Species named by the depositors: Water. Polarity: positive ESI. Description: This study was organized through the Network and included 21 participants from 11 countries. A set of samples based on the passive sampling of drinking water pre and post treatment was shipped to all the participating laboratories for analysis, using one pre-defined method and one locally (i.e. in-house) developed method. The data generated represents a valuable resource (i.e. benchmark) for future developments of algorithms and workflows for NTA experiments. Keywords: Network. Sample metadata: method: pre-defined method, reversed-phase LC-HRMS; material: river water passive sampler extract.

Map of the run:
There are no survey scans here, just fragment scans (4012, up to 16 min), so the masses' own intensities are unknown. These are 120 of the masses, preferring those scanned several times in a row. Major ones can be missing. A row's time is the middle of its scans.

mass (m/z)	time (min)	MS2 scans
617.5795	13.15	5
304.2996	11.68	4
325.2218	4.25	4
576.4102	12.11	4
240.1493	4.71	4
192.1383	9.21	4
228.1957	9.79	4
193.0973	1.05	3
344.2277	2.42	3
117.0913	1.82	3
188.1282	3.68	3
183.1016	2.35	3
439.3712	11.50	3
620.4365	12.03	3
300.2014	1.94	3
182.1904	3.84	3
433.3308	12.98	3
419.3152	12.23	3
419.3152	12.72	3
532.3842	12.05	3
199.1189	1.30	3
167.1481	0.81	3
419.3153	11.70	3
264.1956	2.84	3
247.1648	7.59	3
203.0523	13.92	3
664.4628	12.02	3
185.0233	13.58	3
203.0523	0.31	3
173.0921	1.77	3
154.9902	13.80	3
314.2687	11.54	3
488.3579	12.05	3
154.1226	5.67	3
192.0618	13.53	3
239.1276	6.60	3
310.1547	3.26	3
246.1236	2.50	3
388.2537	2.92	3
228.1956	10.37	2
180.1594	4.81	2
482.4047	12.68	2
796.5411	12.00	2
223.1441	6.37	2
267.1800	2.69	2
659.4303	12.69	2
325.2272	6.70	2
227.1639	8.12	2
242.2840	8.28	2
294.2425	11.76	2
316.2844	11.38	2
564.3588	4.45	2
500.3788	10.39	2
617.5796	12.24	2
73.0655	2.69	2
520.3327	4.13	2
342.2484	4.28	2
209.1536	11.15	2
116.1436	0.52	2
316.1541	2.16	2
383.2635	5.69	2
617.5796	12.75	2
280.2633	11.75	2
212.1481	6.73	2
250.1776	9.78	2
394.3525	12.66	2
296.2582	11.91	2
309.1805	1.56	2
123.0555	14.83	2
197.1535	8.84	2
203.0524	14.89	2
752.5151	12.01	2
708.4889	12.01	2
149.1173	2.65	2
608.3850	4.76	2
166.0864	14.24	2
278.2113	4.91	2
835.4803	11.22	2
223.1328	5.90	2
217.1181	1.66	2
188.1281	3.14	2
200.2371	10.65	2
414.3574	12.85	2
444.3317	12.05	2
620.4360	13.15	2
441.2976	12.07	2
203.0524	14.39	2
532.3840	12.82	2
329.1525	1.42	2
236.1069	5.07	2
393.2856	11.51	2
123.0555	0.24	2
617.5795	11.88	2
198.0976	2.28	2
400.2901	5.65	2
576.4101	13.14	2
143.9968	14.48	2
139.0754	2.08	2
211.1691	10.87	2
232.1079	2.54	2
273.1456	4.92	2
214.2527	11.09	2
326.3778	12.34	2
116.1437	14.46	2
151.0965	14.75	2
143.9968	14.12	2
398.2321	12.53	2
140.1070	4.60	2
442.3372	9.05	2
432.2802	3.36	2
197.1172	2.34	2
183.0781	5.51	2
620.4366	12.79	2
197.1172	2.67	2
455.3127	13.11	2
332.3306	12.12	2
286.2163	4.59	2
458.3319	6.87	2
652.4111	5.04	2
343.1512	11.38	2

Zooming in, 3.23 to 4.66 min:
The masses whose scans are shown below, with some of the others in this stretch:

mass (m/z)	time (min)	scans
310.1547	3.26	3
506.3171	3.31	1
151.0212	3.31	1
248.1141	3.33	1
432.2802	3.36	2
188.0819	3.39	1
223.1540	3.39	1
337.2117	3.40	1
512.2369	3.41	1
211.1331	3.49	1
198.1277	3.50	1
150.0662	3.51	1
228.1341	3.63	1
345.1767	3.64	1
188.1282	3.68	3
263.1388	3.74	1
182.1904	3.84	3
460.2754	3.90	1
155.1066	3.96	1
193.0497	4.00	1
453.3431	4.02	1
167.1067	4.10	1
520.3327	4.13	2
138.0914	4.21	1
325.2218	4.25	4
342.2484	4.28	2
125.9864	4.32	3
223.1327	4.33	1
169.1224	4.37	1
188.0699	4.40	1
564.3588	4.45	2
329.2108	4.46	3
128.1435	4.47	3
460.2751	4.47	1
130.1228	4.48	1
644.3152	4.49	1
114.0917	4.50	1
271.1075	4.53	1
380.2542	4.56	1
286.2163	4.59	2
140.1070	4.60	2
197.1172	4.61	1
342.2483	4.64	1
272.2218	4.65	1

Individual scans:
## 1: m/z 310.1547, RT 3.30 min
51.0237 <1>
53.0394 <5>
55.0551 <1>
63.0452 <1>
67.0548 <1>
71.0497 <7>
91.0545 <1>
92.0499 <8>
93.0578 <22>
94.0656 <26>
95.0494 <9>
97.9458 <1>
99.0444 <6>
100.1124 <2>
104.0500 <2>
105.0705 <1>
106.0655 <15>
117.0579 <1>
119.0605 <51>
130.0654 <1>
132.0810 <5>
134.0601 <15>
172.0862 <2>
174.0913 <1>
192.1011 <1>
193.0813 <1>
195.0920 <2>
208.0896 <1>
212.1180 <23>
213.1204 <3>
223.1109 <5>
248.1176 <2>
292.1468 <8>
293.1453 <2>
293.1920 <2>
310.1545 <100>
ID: C18H20N3O2+; most likely C18H19N3O2 as [M+H]+. No structure assigned. Confidence 0.94.
Peak formulas, by exact mass: 53.0394: C4H5+; 71.0497: C4H7O+; 92.0499: C6H6N+; 93.0578: C6H7N+•; 94.0656: C6H8N+; 95.0494: C6H7O+; 99.0444: C5H7O2+; 100.1124: C6H14N+; 106.0655: C7H8N+; 119.0605: C7H7N2+ (loss of C11H13NO2); 132.0810: C9H10N+ (loss of C9H10N2O2); 134.0601: C8H8NO+ (loss of C10H12N2O); 195.0920: C13H11N2+ (loss of C5H9NO2); 212.1180: C13H14N3+ (loss of C5H6O2); 223.1109: C14H13N3+•; 310.1545: C18H20N3O2+ precursor

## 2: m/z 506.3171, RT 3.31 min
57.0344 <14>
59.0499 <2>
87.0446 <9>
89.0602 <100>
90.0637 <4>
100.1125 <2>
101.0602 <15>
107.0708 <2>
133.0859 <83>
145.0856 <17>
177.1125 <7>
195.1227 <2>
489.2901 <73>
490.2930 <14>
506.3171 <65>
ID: C21H48NO12+; most likely C21H44O12 as [M+NH4]+. No structure assigned. Confidence 0.97.
Peak formulas, by exact mass: 57.0344: C3H5O+; 87.0446: C4H7O2+; 89.0602: C4H9O2+; 101.0602: C5H9O2+; 133.0859: C6H13O3+; 145.0856: C7H13O3+; 177.1125: C8H17O4+; 506.3171: C21H48NO12+ precursor
Candidates for C21H44O12 [M+NH4]+, with the chance of each: OCCOCCOCCOCCOCCOCC(O)COCCOCCOCCOCCO (in silico) 6%; OCCOCCOCCOCCOCCOCCOCC(O)COCCOCCOCCO (in silico) 6%; other 88%

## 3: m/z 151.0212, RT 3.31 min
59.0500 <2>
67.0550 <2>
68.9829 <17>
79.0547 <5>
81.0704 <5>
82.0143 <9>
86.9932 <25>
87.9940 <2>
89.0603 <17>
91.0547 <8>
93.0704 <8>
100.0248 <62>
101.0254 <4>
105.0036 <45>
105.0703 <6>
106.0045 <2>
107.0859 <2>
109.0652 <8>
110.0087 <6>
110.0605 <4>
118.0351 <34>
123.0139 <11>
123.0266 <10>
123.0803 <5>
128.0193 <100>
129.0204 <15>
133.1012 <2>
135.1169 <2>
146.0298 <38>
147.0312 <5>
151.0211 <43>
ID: Reads as magnesium adduct ion (MgC4H8O3Na+). Confidence 0.55.

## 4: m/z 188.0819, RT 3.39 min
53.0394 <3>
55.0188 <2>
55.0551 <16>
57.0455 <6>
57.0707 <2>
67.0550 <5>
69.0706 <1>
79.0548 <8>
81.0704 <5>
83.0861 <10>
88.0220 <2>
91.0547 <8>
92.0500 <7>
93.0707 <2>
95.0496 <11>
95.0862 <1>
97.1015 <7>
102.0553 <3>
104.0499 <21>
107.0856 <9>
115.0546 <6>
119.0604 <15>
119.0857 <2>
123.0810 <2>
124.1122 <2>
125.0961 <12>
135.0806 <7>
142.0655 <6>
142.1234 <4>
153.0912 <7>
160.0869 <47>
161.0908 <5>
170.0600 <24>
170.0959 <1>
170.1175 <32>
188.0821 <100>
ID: C10H10N3O+; most likely C10H9N3O as [M+H]+. No structure assigned. Confidence 0.97.
Peak formulas, by exact mass: 53.0394: C4H5+ (loss of C6H5N3O); 55.0188: C3H3O+ (loss of C7H7N3); 55.0551: C4H7+ (loss of C6H3N3O); 57.0455: C2H5N2+ (loss of C8H5NO); 67.0550: C5H7+ (loss of C5H3N3O); 79.0548: C6H7+ (loss of C4H3N3O); 91.0547: C7H7+ (loss of C3H3N3O); 92.0500: C6H6N+ (loss of C4H4N2O); 95.0496: C6H7O+ (loss of C4H3N3); 104.0499: C7H6N+ (loss of C3H4N2O); 115.0546: C9H7+ (loss of CH3N3O); 119.0604: C7H7N2+ (loss of C3H3NO); 160.0869: C9H10N3+ (loss of CO); 188.0821: C10H10N3O+ precursor
Candidates for C10H9N3O [M+H]+, with the chance of each: Metamitron-desamino, Cc1nnc(-c2ccccc2)c(=O)[nH]1 13%; other 87%

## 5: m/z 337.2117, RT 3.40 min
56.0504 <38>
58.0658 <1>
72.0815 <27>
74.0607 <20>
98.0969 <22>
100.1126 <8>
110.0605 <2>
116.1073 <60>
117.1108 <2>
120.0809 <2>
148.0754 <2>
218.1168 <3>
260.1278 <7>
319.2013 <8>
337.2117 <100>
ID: C18H28N2O4, seen as [M+H]+. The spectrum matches Acebutolol, CCCC(=O)Nc1ccc(OCC(O)CNC(C)C)c(C(C)=O)c1 (MSI level 2). Belongs to Organic oxygen compounds / Organooxygen compounds.
Peak formulas, by exact mass: 56.0504: C3H6N+; 58.0658: C3H8N+; 72.0815: C4H10N+ from *CNC(C)C; 74.0607: C3H8NO+; 98.0969: C6H12N+; 110.0605: C6H8NO+; 116.1073: C6H14NO+ from *CC(O)CNC(C)C; 120.0809: C8H10N+; 148.0754: C9H10NO+ (loss of C9H19NO3); 260.1278: C15H18NO3+; 337.2117: C18H29N2O4+ precursor

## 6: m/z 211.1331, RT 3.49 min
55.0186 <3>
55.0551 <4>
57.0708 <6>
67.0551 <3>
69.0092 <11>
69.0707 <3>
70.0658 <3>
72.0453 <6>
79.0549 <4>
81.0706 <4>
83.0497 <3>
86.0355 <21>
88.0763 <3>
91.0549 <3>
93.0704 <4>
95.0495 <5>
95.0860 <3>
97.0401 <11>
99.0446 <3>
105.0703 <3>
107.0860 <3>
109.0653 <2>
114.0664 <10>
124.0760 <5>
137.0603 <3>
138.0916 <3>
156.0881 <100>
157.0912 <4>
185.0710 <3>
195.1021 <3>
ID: Not annotated.

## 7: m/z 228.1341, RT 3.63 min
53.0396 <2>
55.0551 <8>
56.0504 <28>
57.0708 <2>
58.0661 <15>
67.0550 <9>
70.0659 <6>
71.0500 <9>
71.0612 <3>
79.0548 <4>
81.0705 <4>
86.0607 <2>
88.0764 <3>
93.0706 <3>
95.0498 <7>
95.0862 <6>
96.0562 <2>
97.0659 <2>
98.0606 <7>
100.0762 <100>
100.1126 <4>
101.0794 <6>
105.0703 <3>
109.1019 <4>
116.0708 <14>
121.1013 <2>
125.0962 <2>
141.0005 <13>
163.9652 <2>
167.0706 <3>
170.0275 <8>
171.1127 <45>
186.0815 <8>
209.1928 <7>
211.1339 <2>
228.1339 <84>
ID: Best ion formula, uncertain: C10H18N3O3+. The call may need more than this one scan. Confidence 0.64.
Peak formulas, by exact mass: 55.0551: C4H7+ (loss of C6H11N3O3); 56.0504: C3H6N+ (loss of C7H12N2O3); 58.0661: C3H8N+ (loss of C7H10N2O3); 67.0550: C5H7+ (loss of C5H11N3O3); 70.0659: C4H8N+ (loss of C6H10N2O3); 71.0500: C4H7O+ (loss of C6H11N3O2); 95.0498: C6H7O+ (loss of C4H11N3O2); 95.0862: C7H11+ (loss of C3H7N3O3); 98.0606: C5H8NO+ (loss of C5H10N2O2); 100.0762: C5H10NO+ (loss of C5H8N2O2); 116.0708: C5H10NO2+ (loss of C5H8N2O); 171.1127: C8H15N2O2+ (loss of C2H3NO); 228.1339: C10H18N3O3+ precursor

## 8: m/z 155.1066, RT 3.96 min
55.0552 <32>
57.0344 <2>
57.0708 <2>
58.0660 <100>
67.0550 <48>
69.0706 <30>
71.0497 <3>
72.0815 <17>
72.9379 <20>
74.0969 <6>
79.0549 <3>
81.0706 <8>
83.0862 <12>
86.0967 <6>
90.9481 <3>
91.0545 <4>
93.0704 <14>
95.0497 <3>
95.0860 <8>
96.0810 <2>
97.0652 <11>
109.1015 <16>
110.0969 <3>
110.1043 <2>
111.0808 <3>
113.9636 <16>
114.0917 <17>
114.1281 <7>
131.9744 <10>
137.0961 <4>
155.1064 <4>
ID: C9H15O2+; most likely C9H14O2 as [M+H]+. No structure assigned.

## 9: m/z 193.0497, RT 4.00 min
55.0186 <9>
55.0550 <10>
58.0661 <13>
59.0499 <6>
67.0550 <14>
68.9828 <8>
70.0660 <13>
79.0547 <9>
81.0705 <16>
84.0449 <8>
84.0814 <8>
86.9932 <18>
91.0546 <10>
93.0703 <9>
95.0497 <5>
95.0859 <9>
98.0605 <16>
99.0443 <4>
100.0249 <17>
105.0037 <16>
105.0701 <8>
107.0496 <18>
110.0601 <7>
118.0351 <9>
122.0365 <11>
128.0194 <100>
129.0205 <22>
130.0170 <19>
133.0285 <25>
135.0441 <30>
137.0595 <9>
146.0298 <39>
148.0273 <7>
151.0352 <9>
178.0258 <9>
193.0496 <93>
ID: Precursor loses C2H4O2 to 133.0285, C3H2O3 to 107.0496. Low-mass fragments fit 107.0496 C7H7O+, 105.0701 C8H9+, 95.0497 C6H7O+, 91.0546 C7H7+, 84.0449 C4H6NO+, 81.0705 C6H9+, 79.0547 C6H7+.

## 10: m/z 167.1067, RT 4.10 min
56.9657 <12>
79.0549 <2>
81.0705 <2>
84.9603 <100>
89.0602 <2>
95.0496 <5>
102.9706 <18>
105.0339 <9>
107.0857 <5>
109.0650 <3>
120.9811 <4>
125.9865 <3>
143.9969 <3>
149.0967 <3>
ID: C10H15O2+; most likely C10H14O2 as [M+H]+. No structure assigned. Much of the strong signal is not assigned to this ion.

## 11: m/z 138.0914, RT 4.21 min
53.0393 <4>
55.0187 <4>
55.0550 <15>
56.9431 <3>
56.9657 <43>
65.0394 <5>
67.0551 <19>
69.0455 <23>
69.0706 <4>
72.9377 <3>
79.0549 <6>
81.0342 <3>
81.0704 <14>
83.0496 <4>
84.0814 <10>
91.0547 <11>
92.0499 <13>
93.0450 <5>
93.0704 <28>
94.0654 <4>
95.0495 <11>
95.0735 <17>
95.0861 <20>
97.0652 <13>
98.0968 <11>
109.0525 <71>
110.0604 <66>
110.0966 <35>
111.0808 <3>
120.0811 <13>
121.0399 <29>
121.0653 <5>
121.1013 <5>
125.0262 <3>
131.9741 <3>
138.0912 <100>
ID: C8H12NO+; most likely C8H11NO as [M+H]+. No structure assigned. Confidence 0.82.
Peak formulas, by exact mass: 53.0393: C4H5+ (loss of C4H7NO); 55.0187: C3H3O+ (loss of C5H9N); 55.0550: C4H7+ (loss of C4H5NO); 65.0394: C5H5+ (loss of C3H7NO); 67.0551: C5H7+ (loss of C3H5NO); 69.0706: C5H9+ (loss of C3H3NO); 79.0549: C6H7+ (loss of C2H5NO); 81.0342: C5H5O+ (loss of C3H7N); 81.0704: C6H9+ (loss of C2H3NO); 83.0496: C5H7O+ (loss of C3H5N); 84.0814: C5H10N+ (loss of C3H2O); 91.0547: C7H7+ (loss of CH5NO); 92.0499: C6H6N+ (loss of C2H6O); 93.0704: C7H9+ (loss of CH3NO); 94.0654: C6H8N+ (loss of C2H4O); 95.0495: C6H7O+ (loss of C2H5N); 95.0861: C7H11+ (loss of HNCO); 97.0652: C6H9O+ (loss of C2H3N); 109.0525: C6H7NO+•; 110.0604: C6H8NO+ (loss of C2H4); 110.0966: C7H12N+ (loss of CO); 111.0808: C7H11O+ (loss of HCN); 120.0811: C8H10N+ (loss of H2O); 121.0653: C8H9O+ (loss of NH3); 138.0912: C8H12NO+ precursor

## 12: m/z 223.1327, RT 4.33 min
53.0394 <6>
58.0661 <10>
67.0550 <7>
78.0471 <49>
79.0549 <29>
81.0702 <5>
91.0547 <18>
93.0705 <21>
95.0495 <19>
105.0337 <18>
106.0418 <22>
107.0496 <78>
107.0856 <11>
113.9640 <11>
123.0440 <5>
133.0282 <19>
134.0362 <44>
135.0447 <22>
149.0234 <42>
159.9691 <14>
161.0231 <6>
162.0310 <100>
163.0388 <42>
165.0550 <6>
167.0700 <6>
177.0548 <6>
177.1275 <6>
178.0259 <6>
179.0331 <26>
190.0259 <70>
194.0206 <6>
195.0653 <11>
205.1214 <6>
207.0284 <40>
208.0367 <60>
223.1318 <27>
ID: Ion formula C13H19O3+; adduct and structure open.

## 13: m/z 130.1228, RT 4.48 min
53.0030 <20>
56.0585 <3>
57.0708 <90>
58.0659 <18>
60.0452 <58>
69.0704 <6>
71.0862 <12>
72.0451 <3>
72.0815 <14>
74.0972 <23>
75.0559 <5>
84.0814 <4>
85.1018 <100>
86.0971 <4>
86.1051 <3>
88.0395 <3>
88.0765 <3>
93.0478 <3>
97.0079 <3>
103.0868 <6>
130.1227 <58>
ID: C7H16NO+; most likely C7H15NO as [M+H]+. No structure assigned. Confidence 0.84.
Peak formulas, by exact mass: 57.0708: C4H9+ (loss of C3H7NO); 58.0659: C3H8N+ (loss of C4H8O); 60.0452: C2H6NO+ (loss of C5H10); 69.0704: C5H9+ (loss of C2H7NO); 71.0862: C5H11+ (loss of C2H5NO); 72.0815: C4H10N+ (loss of C3H6O); 74.0972: C4H12N+ (loss of C3H4O); 85.1018: C6H13+ (loss of CH3NO); 130.1227: C7H16NO+ precursor

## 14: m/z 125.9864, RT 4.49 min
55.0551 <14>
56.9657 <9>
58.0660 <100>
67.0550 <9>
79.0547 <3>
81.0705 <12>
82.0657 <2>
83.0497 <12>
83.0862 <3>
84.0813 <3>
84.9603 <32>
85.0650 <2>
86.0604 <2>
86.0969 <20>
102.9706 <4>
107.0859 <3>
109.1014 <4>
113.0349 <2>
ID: No confident match or formula.

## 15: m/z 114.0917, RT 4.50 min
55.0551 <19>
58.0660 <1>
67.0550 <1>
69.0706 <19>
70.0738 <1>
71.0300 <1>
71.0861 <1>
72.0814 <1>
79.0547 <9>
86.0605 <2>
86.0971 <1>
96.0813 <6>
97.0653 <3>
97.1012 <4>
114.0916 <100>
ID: Tentatively Caprolactam, OC1=NCCCCC1 (C6H11NO, [M+H]+). Confidence 0.54.
Peak formulas, by exact mass: 55.0551: C4H7+ (loss of C2H5NO); 58.0660: C3H8N+ (loss of C3H4O); 67.0550: C5H7+ (loss of CH5NO); 69.0706: C5H9+ (loss of CH3NO); 71.0861: C5H11+ (loss of HNCO); 72.0814: C4H10N+ (loss of C2H2O); 79.0547: C6H7+ (loss of H2O + NH3); 86.0605: C4H8NO+ (loss of C2H4); 96.0813: C6H10N+ (loss of H2O); 97.0653: C6H9O+ (loss of NH3); 114.0916: C6H12NO+ precursor
Candidates for C6H11NO [M+H]+, with the chance of each: Caprolactam, OC1=NCCCCC1 54%; Cyclohexanone oxime, ON=C1CCCCC1 7%; other 39%

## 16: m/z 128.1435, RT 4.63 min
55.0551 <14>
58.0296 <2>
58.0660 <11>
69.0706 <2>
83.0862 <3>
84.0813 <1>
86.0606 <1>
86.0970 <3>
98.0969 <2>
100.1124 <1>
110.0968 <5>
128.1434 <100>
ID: C8H18N+; most likely C8H17N as [M+H]+. No structure assigned. Confidence 0.85.
Peak formulas, by exact mass: 55.0551: C4H7+ (loss of C4H11N); 58.0660: C3H8N+ (loss of C5H10); 69.0706: C5H9+ (loss of C3H9N); 83.0862: C6H11+ (loss of C2H7N); 84.0813: C5H10N+ (loss of C3H8); 86.0970: C5H12N+ (loss of C3H6); 98.0969: C6H12N+ (loss of C2H6); 100.1124: C6H14N+ (loss of C2H4); 128.1434: C8H18N+ precursor
Candidates for C8H17N [M+H]+, with the chance of each: N-ethylhex-2-en-1-amine, CCCC=CCNCC 21%; N-Ethyl-hexahydro-1H-azepine, CCN1CCCCCC1 5%; N-Ethylcyclohexylamine, CCNC1CCCCC1 3%; other 71%

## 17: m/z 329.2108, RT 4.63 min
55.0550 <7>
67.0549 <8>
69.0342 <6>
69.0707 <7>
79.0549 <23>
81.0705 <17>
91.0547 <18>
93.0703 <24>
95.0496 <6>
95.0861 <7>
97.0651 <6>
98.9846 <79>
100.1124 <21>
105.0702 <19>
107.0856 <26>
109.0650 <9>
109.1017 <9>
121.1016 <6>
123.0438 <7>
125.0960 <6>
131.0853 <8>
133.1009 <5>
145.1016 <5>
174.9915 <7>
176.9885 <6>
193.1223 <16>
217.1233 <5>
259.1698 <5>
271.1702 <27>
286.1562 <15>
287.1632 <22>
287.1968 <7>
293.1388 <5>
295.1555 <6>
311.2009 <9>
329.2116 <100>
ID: C21H29O3+; most likely C21H28O3 as [M+H]+. No structure assigned. Confidence 0.74. Class: Benzopyrans.
Peak formulas, by exact mass: 55.0550: C4H7+; 67.0549: C5H7+; 69.0342: C4H5O+; 69.0707: C5H9+; 79.0549: C6H7+; 81.0705: C6H9+; 91.0547: C7H7+; 93.0703: C7H9+; 95.0496: C6H7O+; 95.0861: C7H11+; 97.0651: C6H9O+; 105.0702: C8H9+; 107.0856: C8H11+; 109.0650: C7H9O+; 109.1017: C8H13+; 121.1016: C9H13+; 123.0438: C7H7O2+; 125.0960: C8H13O+; 131.0853: C10H11+ (loss of C11H18O3); 133.1009: C10H13+ (loss of C11H16O3); 145.1016: C11H13+ (loss of C10H16O3); 193.1223: C12H17O2+ (loss of C9H12O); 217.1233: C14H17O2+ (loss of C7H12O); 259.1698: C17H23O2+ (loss of C4H6O); 271.1702: C18H23O2+ (loss of C3H6O); 286.1562: C18H22O3+•; 311.2009: C21H27O2+ (loss of H2O); 329.2116: C21H29O3+ precursor
Candidates for C21H28O3 [M+H]+, with the chance of each: CCCCCc1cc(O)c2c(c1)OC(C)(C)C1=C2CC(C)CC1=O 11%; CCCCCc1cc(O)c2c(c1)OC(C)(C)C1=C2C(=O)C(C)CC1 5%; other 84%

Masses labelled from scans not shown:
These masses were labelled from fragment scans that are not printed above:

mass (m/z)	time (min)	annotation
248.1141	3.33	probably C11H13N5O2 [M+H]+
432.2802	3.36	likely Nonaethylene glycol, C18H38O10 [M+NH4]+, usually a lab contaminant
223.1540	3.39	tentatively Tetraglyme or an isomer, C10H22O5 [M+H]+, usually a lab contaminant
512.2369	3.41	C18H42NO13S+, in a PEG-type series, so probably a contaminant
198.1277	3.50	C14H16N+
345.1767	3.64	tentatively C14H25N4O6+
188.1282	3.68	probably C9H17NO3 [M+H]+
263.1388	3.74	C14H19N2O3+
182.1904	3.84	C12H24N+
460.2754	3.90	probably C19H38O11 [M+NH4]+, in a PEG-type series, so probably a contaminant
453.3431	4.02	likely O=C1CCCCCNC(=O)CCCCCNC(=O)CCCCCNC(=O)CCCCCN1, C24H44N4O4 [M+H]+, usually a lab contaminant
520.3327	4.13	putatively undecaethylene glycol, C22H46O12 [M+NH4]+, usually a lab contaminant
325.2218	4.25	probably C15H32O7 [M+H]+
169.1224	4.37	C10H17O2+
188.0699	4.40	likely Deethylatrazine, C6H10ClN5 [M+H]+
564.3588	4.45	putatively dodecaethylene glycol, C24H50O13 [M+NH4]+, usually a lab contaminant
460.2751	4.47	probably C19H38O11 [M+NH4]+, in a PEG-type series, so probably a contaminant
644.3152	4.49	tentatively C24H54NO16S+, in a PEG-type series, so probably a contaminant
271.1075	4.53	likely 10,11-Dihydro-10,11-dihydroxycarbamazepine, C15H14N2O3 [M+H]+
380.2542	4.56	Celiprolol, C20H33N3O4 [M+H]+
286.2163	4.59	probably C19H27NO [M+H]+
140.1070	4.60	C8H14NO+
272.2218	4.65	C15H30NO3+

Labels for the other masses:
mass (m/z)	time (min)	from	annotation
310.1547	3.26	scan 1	probably C18H19N3O2 [M+H]+
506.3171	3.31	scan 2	probably C21H44O12 [M+NH4]+, in a PEG-type series, so probably a contaminant
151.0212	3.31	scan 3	probably a magnesium adduct ion
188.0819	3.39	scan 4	probably C10H9N3O [M+H]+
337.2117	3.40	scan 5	putatively Acebutolol, C18H28N2O4 [M+H]+
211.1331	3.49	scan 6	unknown
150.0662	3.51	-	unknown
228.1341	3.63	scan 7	tentatively C10H18N3O3+
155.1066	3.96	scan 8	probably C9H14O2 [M+H]+
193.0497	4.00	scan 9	unknown
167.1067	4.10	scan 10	probably C10H14O2 [M+H]+ (the spectrum may be mixed)
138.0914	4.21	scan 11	probably C8H11NO [M+H]+
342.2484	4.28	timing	probably [M+NH4]+ of the molecule that gives 325.2218 (C15H32O7)
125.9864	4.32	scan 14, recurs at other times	unknown (perhaps background, or a peak's tail)
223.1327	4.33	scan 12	probably C13H19O3+
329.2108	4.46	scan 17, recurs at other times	probably C21H28O3 [M+H]+ (perhaps background, or a peak's tail)
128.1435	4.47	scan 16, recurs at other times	probably C8H17N [M+H]+ (perhaps background, or a peak's tail)
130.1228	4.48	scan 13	probably C7H15NO [M+H]+
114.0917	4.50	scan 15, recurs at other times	tentatively Caprolactam, C6H11NO [M+H]+, usually a lab contaminant (perhaps background, or a peak's tail)
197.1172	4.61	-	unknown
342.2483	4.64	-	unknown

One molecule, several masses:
- At 4.25 min, 2 masses probably come from one molecule, C15H32O7: 325.2218 [M+H]+ and 342.2484 [M+NH4]+.